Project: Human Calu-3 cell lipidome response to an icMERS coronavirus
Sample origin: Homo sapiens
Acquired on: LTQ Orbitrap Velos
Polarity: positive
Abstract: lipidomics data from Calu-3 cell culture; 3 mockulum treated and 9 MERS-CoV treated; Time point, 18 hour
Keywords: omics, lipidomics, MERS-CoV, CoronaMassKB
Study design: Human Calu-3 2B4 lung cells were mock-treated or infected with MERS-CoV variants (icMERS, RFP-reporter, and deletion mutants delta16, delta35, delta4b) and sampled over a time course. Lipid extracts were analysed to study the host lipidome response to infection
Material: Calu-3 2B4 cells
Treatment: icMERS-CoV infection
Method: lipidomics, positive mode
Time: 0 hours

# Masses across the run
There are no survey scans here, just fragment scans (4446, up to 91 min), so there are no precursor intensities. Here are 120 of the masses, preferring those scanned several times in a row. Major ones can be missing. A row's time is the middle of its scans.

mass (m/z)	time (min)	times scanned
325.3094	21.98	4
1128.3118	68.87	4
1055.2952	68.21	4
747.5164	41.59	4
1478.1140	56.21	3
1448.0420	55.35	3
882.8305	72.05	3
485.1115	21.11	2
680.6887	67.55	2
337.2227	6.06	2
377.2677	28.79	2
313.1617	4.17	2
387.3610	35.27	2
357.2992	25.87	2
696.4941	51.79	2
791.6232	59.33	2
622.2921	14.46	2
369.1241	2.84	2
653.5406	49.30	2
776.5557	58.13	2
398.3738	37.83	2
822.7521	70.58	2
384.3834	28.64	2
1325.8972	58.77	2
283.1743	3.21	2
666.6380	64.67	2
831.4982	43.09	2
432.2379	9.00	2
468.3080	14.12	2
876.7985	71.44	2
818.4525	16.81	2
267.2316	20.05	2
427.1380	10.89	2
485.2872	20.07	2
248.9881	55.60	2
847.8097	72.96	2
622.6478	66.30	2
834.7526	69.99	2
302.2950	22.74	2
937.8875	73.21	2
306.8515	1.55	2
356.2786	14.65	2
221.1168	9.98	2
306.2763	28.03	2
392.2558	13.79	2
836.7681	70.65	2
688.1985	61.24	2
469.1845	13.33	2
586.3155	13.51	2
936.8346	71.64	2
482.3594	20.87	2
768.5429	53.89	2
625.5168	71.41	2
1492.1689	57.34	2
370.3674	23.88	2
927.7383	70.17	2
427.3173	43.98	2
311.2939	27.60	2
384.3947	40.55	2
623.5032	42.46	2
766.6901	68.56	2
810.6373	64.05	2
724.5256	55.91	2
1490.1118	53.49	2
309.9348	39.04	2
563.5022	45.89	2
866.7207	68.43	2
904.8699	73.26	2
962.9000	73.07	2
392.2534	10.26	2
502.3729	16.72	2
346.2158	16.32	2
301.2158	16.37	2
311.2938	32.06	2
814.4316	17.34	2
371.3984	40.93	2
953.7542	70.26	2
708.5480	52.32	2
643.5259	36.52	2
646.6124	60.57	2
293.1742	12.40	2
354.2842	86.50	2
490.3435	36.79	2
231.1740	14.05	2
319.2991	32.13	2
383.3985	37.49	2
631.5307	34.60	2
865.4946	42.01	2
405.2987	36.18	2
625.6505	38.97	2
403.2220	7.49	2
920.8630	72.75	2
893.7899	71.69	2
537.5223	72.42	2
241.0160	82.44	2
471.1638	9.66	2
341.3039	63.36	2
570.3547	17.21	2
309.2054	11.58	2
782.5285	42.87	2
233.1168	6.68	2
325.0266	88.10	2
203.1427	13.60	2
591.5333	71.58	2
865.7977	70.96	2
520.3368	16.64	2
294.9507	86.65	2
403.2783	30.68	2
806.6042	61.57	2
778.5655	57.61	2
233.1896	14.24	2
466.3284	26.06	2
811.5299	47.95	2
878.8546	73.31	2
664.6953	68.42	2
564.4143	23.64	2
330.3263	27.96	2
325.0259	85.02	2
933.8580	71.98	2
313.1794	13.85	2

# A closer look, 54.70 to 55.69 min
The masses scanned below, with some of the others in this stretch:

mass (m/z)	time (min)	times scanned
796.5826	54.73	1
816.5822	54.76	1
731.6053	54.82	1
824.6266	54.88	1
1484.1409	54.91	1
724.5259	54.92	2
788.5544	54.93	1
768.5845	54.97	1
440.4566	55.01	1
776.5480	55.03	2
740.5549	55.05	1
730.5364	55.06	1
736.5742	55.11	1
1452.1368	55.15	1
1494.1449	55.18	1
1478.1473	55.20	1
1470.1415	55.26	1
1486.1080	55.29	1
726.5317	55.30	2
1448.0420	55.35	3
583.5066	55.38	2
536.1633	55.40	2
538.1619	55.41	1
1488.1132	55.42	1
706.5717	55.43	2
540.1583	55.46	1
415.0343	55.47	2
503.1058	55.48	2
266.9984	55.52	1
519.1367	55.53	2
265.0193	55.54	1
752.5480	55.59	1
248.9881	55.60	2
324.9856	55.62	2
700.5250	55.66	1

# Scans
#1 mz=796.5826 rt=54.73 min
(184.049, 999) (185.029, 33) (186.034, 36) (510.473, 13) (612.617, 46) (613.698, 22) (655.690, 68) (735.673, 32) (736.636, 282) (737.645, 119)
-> Ion formula probably C45H83NO8P+. Class: Glycerophospholipids. This scan alone may not settle the call.

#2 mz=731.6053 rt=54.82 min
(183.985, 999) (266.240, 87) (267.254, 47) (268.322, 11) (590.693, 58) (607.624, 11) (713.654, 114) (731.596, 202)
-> Ion formula probably C41H84N2O6P+. This scan alone may not settle the call. Some main peaks are unassigned, so the spectrum may be mixed.

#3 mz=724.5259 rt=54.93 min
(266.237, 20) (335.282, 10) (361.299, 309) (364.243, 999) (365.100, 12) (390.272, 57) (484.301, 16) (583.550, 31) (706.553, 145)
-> Ion formula probably C41H75NO7P+. This scan alone may not settle the call.

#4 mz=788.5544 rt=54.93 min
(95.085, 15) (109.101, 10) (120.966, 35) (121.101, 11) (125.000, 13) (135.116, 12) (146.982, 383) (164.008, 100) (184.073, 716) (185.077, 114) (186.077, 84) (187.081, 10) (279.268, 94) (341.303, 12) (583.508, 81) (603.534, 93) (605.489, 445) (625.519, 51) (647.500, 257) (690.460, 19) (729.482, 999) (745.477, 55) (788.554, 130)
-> Likely the lipid PC O-36:5 (C44H80NO7P, [M+Na]+).
Assigned peaks:
  788.554: C44H80NNaO7P+ precursor
  729.482: C41H71NaO7P+
  625.519: C41H69O4+
  583.508: C39H67O3+
  279.268: C19H35O+
  164.008: C2H8NNaO4P+
  146.982: C2H5NaO4P+

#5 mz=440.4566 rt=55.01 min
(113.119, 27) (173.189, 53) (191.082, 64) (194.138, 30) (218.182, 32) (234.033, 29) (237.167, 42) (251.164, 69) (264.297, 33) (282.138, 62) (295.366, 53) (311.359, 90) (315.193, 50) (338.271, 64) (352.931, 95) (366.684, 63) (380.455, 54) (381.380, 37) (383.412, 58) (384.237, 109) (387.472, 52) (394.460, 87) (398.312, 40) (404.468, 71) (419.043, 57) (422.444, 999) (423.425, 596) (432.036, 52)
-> Ion formula probably C27H58N3O+. This scan alone may not settle the call.

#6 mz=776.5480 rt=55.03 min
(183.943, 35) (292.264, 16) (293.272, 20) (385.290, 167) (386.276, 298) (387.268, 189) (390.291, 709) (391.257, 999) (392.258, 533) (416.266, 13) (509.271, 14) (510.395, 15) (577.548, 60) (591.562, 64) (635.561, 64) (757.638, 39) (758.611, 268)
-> Ion formula probably C45H77NO7P+. Class: Glycerophospholipids. What was isolated is the M+2 isotope of that ion.

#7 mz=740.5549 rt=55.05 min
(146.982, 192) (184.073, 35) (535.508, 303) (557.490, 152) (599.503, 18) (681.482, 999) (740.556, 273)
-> Tentatively the lipid PC O-32:1 (C40H80NO7P, [M+Na]+).
Assigned peaks:
  740.556: C40H80NNaO7P+ precursor
  681.482: C37H71NaO7P+
  535.508: C35H67O3+
  146.982: C2H5NaO4P+

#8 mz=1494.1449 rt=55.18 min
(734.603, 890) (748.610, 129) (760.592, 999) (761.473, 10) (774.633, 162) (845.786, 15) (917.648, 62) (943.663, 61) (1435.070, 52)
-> Ion formula probably C80H164N2NaO16P2+. Another ion of the same compound would help confirm this. Some main peaks are unassigned, so the spectrum may be mixed.

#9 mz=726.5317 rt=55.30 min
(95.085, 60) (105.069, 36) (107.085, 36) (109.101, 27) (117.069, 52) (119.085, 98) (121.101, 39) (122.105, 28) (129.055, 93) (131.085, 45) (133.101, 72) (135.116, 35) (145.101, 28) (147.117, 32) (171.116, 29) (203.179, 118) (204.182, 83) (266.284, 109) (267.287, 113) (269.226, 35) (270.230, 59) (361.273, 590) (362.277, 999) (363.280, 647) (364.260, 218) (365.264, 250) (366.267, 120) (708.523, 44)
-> Ion formula probably C41H75NO7P+. What was isolated is the M+2 isotope of that ion.

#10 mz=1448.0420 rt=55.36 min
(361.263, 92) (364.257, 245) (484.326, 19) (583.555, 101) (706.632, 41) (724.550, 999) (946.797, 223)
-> Composition C82H149N2O14P2+; not identified further. Another ion of the same compound would help confirm this. Some main peaks are unassigned, so the spectrum may be mixed.

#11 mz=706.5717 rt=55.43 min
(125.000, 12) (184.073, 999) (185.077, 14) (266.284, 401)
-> Likely the lipid PC O-31:0 (C39H80NO7P, [M+H]+).
Assigned peaks:
  266.284: C18H36N+
  184.073: C5H15NO4P+

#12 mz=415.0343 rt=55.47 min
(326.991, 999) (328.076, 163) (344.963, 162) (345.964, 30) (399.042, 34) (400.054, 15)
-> Likely inorganic or metal-containing ion. This scan alone may not settle the call.

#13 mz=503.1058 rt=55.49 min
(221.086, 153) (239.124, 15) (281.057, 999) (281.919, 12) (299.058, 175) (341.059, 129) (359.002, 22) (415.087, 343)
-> Likely siloxane background ion.

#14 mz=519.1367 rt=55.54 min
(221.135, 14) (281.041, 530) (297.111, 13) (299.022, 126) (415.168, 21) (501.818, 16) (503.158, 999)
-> Likely siloxane background ion. This scan alone may not settle the call.

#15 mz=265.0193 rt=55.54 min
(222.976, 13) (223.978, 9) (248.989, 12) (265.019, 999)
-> Likely inorganic or metal-containing ion.

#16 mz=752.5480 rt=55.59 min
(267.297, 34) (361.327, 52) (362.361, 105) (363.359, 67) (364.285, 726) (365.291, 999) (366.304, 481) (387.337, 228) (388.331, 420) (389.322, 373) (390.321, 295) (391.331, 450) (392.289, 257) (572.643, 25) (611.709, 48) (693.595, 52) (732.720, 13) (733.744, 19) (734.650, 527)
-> Tentatively the lipid PE 38:4 (C43H78NO8P, [M+H-H2O]+). What was isolated is the M+2 isotope of that ion.

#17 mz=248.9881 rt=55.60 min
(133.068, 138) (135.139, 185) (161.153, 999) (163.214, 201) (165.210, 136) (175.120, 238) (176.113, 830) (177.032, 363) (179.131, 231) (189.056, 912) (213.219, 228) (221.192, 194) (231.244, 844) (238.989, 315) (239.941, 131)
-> Likely inorganic or metal-containing ion. This scan alone may not settle the call.

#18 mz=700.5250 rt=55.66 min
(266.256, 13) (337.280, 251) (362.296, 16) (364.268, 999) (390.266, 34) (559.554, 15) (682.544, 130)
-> Composition C39H75NO7P+; not identified further. This scan alone may not settle the call.

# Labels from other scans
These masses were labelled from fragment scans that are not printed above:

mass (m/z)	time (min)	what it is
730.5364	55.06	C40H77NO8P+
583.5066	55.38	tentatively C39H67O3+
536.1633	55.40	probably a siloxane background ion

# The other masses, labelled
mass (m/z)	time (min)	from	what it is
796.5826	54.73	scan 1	tentatively C45H83NO8P+
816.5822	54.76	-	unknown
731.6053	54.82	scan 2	tentatively C41H84N2O6P+ (the spectrum may be mixed)
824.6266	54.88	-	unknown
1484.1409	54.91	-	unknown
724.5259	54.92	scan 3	tentatively C41H75NO7P+
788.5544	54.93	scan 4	likely PC O-36:5, C44H80NO7P [M+Na]+
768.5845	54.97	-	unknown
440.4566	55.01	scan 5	tentatively C27H58N3O+
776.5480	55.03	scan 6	perhaps an isotope peak of C45H77NO7P+
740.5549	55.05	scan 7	tentatively PC O-32:1, C40H80NO7P [M+Na]+
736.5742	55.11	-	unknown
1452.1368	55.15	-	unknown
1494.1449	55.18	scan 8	tentatively C80H164N2NaO16P2+ (the spectrum may be mixed)
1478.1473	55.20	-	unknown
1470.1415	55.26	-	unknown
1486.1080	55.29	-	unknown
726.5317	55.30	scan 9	perhaps an isotope peak of C41H75NO7P+
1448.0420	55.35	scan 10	probably C82H149N2O14P2+ (the spectrum may be mixed)
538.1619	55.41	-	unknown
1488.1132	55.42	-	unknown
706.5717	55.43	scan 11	likely PC O-31:0, C39H80NO7P [M+H]+
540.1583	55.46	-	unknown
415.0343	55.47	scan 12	probably an inorganic or metal-containing ion
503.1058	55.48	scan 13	probably a siloxane background ion
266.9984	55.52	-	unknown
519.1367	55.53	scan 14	probably a siloxane background ion
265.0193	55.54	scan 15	probably an inorganic or metal-containing ion
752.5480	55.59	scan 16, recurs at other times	perhaps an isotope peak of C43H77NO7P+ (perhaps background, or a peak's tail)
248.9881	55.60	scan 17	probably an inorganic or metal-containing ion
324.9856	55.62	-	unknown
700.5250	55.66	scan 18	probably C39H75NO7P+